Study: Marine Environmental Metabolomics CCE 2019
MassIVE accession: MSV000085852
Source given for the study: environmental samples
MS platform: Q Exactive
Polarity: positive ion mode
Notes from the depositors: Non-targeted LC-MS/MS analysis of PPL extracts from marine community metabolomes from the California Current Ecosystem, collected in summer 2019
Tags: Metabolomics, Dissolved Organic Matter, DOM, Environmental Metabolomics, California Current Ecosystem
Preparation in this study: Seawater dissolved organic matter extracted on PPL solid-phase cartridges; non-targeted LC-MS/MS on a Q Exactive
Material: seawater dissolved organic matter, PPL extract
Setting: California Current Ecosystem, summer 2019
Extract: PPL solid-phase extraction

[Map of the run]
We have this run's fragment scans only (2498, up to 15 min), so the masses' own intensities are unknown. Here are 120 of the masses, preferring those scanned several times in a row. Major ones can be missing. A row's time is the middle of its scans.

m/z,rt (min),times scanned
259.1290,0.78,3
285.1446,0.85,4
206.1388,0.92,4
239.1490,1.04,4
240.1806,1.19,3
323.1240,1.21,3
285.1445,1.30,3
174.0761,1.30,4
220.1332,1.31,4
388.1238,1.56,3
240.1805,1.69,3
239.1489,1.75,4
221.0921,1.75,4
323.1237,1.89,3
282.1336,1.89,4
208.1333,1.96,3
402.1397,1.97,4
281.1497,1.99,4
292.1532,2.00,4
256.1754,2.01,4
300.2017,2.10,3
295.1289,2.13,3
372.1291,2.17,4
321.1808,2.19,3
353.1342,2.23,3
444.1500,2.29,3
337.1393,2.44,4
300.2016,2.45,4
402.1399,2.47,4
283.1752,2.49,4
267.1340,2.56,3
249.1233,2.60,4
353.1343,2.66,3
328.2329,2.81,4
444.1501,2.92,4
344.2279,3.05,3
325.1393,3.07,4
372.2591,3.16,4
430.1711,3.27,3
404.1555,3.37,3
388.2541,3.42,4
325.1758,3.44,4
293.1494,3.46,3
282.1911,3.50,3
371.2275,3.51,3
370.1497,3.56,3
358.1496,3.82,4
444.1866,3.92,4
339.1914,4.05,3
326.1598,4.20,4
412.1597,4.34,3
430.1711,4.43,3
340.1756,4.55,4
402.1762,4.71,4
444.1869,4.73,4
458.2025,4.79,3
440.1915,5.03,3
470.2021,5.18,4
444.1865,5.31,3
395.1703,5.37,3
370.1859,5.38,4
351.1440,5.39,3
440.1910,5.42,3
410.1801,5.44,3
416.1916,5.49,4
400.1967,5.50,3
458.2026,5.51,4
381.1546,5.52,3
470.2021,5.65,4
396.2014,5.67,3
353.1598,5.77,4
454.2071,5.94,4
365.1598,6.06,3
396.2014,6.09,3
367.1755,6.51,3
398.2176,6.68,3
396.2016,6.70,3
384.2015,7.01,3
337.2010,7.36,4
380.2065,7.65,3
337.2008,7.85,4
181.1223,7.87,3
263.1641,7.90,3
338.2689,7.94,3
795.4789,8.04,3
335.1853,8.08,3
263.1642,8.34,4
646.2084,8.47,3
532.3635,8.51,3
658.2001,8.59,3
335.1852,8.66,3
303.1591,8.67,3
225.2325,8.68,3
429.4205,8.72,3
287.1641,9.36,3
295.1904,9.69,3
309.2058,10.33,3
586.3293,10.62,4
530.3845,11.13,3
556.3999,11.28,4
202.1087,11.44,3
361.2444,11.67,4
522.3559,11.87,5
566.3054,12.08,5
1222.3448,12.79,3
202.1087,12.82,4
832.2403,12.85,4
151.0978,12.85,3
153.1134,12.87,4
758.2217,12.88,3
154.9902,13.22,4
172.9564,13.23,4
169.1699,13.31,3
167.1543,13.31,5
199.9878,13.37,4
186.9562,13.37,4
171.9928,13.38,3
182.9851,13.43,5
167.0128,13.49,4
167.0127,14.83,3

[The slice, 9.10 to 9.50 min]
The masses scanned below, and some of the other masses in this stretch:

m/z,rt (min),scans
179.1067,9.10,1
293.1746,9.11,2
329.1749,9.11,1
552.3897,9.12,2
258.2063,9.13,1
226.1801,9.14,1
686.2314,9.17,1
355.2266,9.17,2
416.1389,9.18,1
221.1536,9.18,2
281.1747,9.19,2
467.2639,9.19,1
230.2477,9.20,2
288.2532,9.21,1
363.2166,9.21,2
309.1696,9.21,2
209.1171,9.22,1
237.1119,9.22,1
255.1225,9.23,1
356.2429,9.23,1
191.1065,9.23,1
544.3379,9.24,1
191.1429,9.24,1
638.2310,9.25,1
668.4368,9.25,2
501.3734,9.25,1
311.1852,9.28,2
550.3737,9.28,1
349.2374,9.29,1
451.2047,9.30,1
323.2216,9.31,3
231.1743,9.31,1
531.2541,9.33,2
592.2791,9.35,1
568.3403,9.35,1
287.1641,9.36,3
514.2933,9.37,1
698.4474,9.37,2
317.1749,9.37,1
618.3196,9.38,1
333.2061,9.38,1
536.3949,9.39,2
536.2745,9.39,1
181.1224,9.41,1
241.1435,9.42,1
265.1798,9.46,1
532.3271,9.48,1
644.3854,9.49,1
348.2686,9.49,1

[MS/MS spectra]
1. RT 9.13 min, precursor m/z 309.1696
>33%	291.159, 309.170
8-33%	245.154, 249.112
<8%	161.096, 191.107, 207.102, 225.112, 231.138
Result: Likely formula C17H24O5 ([M+H]+, ion C17H25O5+). (p = 0.99).
Peak assignments:
- 161.096: C11H13O+
- 191.107: C12H15O2+
- 207.102: C12H15O3+
- 231.138: C15H19O2+
- 245.154: C16H21O2+
- 291.159: C17H23O4+
- 309.170: precursor

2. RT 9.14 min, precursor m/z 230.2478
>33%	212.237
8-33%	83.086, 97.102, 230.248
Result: Likely formula C14H31NO ([M+H]+, ion C14H32NO+). (p = 0.99).
Peak assignments:
- 83.086: C6H11+
- 97.102: C7H13+
- 212.237: C14H30N+
- 230.248: precursor

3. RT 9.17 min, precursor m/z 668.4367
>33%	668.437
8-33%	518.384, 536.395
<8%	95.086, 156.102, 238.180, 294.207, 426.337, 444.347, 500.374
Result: Ion formula probably C36H62NO10+. (p = 0.75).
Peak assignments:
- 95.086: C7H11+
- 156.102: C8H14NO2+
- 238.180: C14H24NO2+
- 294.207: C17H28NO3+
- 426.337: C28H44NO2+
- 500.374: C31H50NO4+
- 518.384: C31H52NO5+
- 536.395: C31H54NO6+
- 668.437: precursor

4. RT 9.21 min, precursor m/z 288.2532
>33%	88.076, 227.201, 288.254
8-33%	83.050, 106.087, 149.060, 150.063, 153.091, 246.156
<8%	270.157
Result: Tentatively Lauryl diethanolamide, CCCCCCCCCCCC(=O)N(CCO)CCO or a related isomer (C16H33NO3, [M+H]+). (p = 0.53). Class: Fatty Acyls.
Possible structures for C16H33NO3 [M+H]+ (probability):
- Lauryl diethanolamide, CCCCCCCCCCCC(=O)N(CCO)CCO, p=0.32
- not listed, p=0.68
Peak assignments:
- 83.050: C5H7O+
- 88.076: C4H10NO+
- 106.087: C4H12NO2+
- 153.091: C9H13O2+
- 227.201: C14H27O2+
- 288.254: precursor

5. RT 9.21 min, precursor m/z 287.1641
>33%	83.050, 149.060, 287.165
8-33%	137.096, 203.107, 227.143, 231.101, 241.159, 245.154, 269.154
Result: The ion is C18H23O3+. (p = 1.00).
Peak assignments:
- 83.050: C5H7O+
- 137.096: C9H13O+
- 149.060: C9H9O2+
- 203.107: C13H15O2+
- 227.143: C16H19O+
- 231.101: C14H15O3+
- 241.159: C17H21O+
- 245.154: C16H21O2+
- 269.154: C18H21O2+
- 287.165: precursor

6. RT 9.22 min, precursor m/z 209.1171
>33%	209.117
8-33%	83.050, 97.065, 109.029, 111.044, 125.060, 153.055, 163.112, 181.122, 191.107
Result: The ion is C12H17O3+. (p = 1.00).
Peak assignments:
- 83.050: C5H7O+
- 97.065: C6H9O+
- 109.029: C6H5O2+
- 111.044: C6H7O2+
- 125.060: C7H9O2+
- 153.055: C8H9O3+
- 163.112: C11H15O+
- 181.122: C11H17O2+
- 191.107: C12H15O2+
- 209.117: precursor

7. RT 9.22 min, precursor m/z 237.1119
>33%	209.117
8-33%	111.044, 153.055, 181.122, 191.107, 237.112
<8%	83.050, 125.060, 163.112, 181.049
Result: The ion is C13H17O4+. (p = 0.99).
Possible structures for C13H16O4 [M+H]+ (probability):
- CC1(C)CC(=O)C2=C(C1)OC1OC(=O)CC21C, p=0.06
- CC1(C)CC(=O)C2=C(C1)OC1(CCC(=O)O1)C2, p=0.06
- not listed, p=0.88
Peak assignments:
- 83.050: C5H7O+
- 111.044: C6H7O2+
- 125.060: C7H9O2+
- 153.055: C8H9O3+
- 163.112: C11H15O+
- 181.049: C9H9O4+
- 181.122: C11H17O2+
- 191.107: C12H15O2+
- 209.117: C12H17O3+
- 237.112: precursor

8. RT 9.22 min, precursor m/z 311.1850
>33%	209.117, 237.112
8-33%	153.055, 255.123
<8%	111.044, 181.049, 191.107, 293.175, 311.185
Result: Ion formula probably C17H27O5+. (p = 0.83).
Peak assignments:
- 111.044: C6H7O2+
- 153.055: C8H9O3+
- 181.049: C9H9O4+
- 191.107: C12H15O2+
- 209.117: C12H17O3+
- 237.112: C13H17O4+
- 255.123: C13H19O5+
- 311.185: precursor

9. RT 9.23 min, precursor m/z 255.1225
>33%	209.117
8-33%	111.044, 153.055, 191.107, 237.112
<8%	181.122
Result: The ion is C13H19O5+. (p = 1.00).
Peak assignments:
- 111.044: C6H7O2+
- 153.055: C8H9O3+
- 181.122: C11H17O2+
- 191.107: C12H15O2+
- 209.117: C12H17O3+
- 237.112: C13H17O4+

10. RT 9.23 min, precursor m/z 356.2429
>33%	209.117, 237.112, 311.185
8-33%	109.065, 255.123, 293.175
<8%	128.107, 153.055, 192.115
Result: Likely formula C19H30O5 ([M+NH4]+, ion C19H34NO5+).

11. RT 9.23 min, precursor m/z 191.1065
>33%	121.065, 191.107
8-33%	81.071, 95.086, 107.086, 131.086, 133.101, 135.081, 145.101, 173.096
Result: The ion is C12H15O2+. (p = 1.00).
Peak assignments:
- 81.071: C6H9+
- 95.086: C7H11+
- 107.086: C8H11+
- 121.065: C8H9O+
- 131.086: C10H11+
- 135.081: C9H11O+
- 173.096: C12H13O+
- 191.107: precursor

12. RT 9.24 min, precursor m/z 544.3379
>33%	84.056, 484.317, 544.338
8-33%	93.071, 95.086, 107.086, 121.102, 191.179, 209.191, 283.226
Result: Likely formula C30H45N3O6 ([M+H]+, ion C30H46N3O6+). (p = 0.78).
Peak assignments:
- 84.056: C3H6N3+
- 93.071: C7H9+
- 95.086: C7H11+
- 107.086: C8H11+
- 121.102: C9H13+
- 191.179: C14H23+
- 209.191: C14H25O+
- 484.317: C28H42N3O4+
- 544.338: precursor

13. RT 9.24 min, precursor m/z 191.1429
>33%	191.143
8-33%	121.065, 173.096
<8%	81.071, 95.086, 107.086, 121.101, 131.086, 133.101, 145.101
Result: The ion is C13H19O+. (p = 1.00).
Peak assignments:
- 81.071: C6H9+
- 95.086: C7H11+
- 107.086: C8H11+
- 121.065: C8H9O+
- 121.101: C9H13+
- 131.086: C10H11+
- 191.143: precursor

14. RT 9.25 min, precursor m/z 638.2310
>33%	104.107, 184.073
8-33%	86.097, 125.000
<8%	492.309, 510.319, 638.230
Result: Low-mass fragments fit 104.107 C5H14NO+, 86.097 C5H12N+. Often a marker: 104.107 (choline); isomers are possible. No confident formula. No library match.

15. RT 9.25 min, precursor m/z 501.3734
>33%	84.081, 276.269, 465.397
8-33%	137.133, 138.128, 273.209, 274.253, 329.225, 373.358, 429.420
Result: Precursor loses HCl to 465.397. Low-mass fragments fit 138.128 C9H16N+, 137.133 C10H17+, 84.081 C5H10N+. Often a marker: 84.081 (lysine or pipecolate immonium); isomers are possible. No confident formula. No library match.

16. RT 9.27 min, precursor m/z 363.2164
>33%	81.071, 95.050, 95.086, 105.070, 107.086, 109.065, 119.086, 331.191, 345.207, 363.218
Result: The ion is C21H31O5+. (p = 1.00).
Peak assignments:
- 81.071: C6H9+
- 95.050: C6H7O+
- 95.086: C7H11+
- 105.070: C8H9+
- 107.086: C8H11+
- 109.065: C7H9O+
- 119.086: C9H11+
- 331.191: C20H27O4+
- 345.207: C21H29O4+
- 363.218: precursor

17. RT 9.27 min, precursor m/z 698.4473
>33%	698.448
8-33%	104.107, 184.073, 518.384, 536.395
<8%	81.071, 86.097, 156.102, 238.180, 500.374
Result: Precursor loses C6H10O5 to 536.395. Low-mass fragments fit 156.102 C8H14NO2+, 104.107 C5H14NO+, 86.097 C5H12N+, 81.071 C6H9+. Often a marker: 104.107 (choline); isomers are possible. No confident formula. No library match.

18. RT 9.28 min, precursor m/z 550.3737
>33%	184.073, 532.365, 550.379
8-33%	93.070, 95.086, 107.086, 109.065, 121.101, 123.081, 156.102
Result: Formula only (level 4): ion C31H52NO7+; adduct uncertain.
Peak assignments:
- 93.070: C7H9+
- 95.086: C7H11+
- 107.086: C8H11+
- 109.065: C7H9O+
- 121.101: C9H13+
- 123.081: C8H11O+
- 156.102: C8H14NO2+
- 532.365: C31H50NO6+
- 550.379: precursor

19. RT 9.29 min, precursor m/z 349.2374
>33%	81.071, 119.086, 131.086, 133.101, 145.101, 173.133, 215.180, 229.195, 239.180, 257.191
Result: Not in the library, but it fragments like Dihydrotestosterone (CC12CCC3C(CCC4CC(=O)CCC43C)C1CCC2O) offset by +58.0055 = +C2H2O2. Ion C21H33O4+, neutral C21H32O4. The link is tentative.
Peak assignments:
- 81.071: C6H9+
- 119.086: C9H11+
- 131.086: C10H11+
- 173.133: C13H17+
- 215.180: C16H23+
- 229.195: C17H25+

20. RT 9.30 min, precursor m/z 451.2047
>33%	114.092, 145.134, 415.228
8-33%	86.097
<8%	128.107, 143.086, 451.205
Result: Precursor loses HCl to 415.228. Low-mass fragments fit 145.134 C7H17N2O+, 143.086 C11H11+, 114.092 C6H12NO+, 86.097 C5H12N+. No confident formula. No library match.

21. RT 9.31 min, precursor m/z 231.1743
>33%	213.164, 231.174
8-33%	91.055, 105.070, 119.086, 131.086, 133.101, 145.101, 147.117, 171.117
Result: The ion is C16H23O+. (p = 1.00).
Peak assignments:
- 91.055: C7H7+
- 105.070: C8H9+
- 119.086: C9H11+
- 131.086: C10H11+
- 147.117: C11H15+
- 171.117: C13H15+
- 213.164: C16H21+
- 231.174: precursor

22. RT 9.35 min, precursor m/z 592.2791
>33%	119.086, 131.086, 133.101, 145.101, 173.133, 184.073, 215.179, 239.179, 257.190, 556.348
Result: Low-mass fragments fit 173.133 C13H17+, 131.086 C10H11+, 119.086 C9H11+. No confident formula. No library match.

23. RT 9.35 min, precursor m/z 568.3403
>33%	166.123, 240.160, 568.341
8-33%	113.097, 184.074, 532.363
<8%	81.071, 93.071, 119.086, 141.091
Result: Ranked ion formulas (unconfirmed): C30H51NO7P+, score 0.55. The first would be C30H50NO7P as [M+H]+. If C30H51NO7P+: peaks explained: 240.160 C13H22NO3+, 184.074 C5H15NO4P+, 166.123 C10H16NO+, 141.091 C8H13O2+, 119.086 C9H11+, 113.097 C7H13O+, 93.071 C7H9+, 81.071 C6H9+. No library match.

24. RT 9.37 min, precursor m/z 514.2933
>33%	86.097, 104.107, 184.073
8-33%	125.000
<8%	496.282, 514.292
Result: Level 3: LPC 18:5 | C26H44NO7P | [M+H]+.
Peak assignments:
- 86.097: C5H12N+
- 104.107: C5H14NO+
- 125.000: C2H6O4P+
- 184.073: C5H15NO4P+
- 514.292: precursor

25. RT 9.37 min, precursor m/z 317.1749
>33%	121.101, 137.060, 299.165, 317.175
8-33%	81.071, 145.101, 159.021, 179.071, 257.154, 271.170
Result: The ion is C19H25O4+. (p = 1.00).
Peak assignments:
- 81.071: C6H9+
- 121.101: C9H13+
- 137.060: C8H9O2+
- 179.071: C10H11O3+
- 257.154: C17H21O2+
- 271.170: C18H23O2+
- 299.165: C19H23O3+
- 317.175: precursor

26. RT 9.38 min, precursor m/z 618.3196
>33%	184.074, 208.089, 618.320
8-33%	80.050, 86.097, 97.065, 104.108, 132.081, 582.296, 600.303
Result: Low-mass fragments fit 132.081 C9H10N+, 104.108 C5H14NO+, 97.065 C6H9O+, 86.097 C5H12N+, 80.050 C5H6N+. Often a marker: 104.108 (choline); isomers are possible. No confident formula. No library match.

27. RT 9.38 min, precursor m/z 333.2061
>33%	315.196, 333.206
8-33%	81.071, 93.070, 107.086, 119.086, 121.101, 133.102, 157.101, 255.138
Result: The ion is C20H29O4+. (p = 1.00).
Peak assignments:
- 81.071: C6H9+
- 93.070: C7H9+
- 107.086: C8H11+
- 119.086: C9H11+
- 121.101: C9H13+
- 157.101: C12H13+
- 255.138: C17H19O2+
- 315.196: C20H27O3+
- 333.206: precursor

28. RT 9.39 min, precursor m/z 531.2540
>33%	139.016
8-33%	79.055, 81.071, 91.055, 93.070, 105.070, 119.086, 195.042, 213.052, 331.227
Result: Low-mass fragments fit 119.086 C9H11+, 105.070 C8H9+, 93.070 C7H9+, 91.055 C7H7+, 81.071 C6H9+, 79.055 C6H7+. Often a marker: 91.055 (benzyl or tropylium); isomers are possible. Ranked ion formulas (unconfirmed): C26H44O7PS+, score 0.10. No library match.

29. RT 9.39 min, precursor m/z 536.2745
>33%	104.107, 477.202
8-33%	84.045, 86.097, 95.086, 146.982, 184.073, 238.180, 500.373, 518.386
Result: Elutes with scan 24, and together they fit one molecule, C26H44NO7P, as [M+H]+ there and [M+Na]+ here. Tentatively the lipid LPC 18:5 (C26H44NO7P, [M+Na]+). This ion alone may not settle the call. (p = 0.72).
Peak assignments:
- 84.045: C4H6NO+
- 86.097: C5H12N+
- 95.086: C7H11+
- 104.107: C5H14NO+
- 146.982: C2H5NaO4P+
- 238.180: C14H24NO2+
- 477.202: C23H35NaO7P+

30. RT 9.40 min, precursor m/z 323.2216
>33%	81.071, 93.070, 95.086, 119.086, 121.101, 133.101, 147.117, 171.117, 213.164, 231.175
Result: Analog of Normethandrone (CC1(O)CCC2C3CCC4=CC(=O)CCC4C3CCC21C); mass difference +34.0055, +H2O2. Likely C19H30O4, observed as [M+H]+. The scaffold is a hypothesis.
Peak assignments:
- 81.071: C6H9+
- 93.070: C7H9+
- 95.086: C7H11+
- 119.086: C9H11+
- 121.101: C9H13+
- 147.117: C11H15+
- 171.117: C13H15+
- 213.164: C16H21+
- 231.175: C16H23O+

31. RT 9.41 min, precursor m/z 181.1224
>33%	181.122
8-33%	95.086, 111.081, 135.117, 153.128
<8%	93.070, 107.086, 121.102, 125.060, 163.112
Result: The ion is C11H17O2+. (p = 1.00).
Peak assignments:
- 93.070: C7H9+
- 95.086: C7H11+
- 107.086: C8H11+
- 111.081: C7H11O+
- 121.102: C9H13+
- 125.060: C7H9O2+
- 135.117: C10H15+
- 153.128: C10H17O+
- 163.112: C11H15O+
- 181.122: precursor

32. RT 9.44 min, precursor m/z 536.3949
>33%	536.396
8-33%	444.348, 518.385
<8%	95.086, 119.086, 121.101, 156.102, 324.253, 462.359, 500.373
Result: The ion is C31H54NO6+. (p = 1.00).
Peak assignments:
- 95.086: C7H11+
- 119.086: C9H11+
- 121.101: C9H13+
- 156.102: C8H14NO2+
- 324.253: C19H34NO3+
- 444.348: C28H46NO3+
- 462.359: C28H48NO4+
- 500.373: C31H50NO4+
- 518.385: C31H52NO5+
- 536.396: precursor

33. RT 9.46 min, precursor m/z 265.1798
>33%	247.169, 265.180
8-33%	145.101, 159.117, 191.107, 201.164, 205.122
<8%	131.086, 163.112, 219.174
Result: Likely formula C16H24O3 ([M+H]+, ion C16H25O3+). (p = 0.90).
Peak assignments:
- 131.086: C10H11+
- 159.117: C12H15+
- 163.112: C11H15O+
- 191.107: C12H15O2+
- 201.164: C15H21+
- 205.122: C13H17O2+
- 219.174: C15H23O+
- 247.169: C16H23O2+
- 265.180: precursor

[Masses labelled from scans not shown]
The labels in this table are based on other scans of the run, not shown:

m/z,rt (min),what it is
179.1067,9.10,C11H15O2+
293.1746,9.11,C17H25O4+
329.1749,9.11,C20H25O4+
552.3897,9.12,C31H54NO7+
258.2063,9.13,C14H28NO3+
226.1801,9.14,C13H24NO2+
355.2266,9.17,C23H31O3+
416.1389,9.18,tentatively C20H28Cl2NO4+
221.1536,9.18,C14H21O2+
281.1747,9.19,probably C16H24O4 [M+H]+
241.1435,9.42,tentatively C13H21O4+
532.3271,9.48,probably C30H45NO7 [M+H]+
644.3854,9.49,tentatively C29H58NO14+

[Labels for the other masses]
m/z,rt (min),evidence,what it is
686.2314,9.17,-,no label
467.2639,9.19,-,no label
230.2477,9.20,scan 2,probably C14H31NO [M+H]+
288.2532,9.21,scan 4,"tentatively Lauryl diethanolamide or an isomer, C16H33NO3 [M+H]+, usually a lab contaminant"
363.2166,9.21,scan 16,C21H31O5+
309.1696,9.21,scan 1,probably C17H24O5 [M+H]+
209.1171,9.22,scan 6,C12H17O3+
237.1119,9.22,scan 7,C13H17O4+
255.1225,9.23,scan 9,C13H19O5+
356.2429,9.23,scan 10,probably C19H30O5 [M+NH4]+
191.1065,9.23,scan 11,C12H15O2+
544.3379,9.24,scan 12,probably C30H45N3O6 [M+H]+
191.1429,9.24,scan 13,C13H19O+
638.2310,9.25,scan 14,no label
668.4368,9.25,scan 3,tentatively C36H62NO10+
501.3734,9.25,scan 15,no label
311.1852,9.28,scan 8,tentatively C17H27O5+
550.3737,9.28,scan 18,C31H52NO7+
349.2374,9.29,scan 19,C21H33O4+
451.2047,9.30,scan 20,no label
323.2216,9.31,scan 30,probably C19H30O4 [M+H]+
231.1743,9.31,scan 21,C16H23O+
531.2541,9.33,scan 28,no label
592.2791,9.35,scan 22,no label
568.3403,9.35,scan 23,no label
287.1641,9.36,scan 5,C18H23O3+
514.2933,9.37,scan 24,"LPC 18:5, C26H44NO7P [M+H]+"
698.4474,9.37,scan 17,no label
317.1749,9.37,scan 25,C19H25O4+
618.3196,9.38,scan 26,no label
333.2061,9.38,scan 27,C20H29O4+
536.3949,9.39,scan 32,C31H54NO6+
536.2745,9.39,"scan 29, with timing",probably [M+Na]+ of the molecule that gives 514.2933 (LPC 18:5)
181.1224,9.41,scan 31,C11H17O2+
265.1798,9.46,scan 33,probably C16H24O3 [M+H]+
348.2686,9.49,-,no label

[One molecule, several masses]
- At 9.37 min, 2 masses probably come from one molecule, LPC 18:5 (C26H44NO7P): 514.2933 [M+H]+ and 536.2745 [M+Na]+.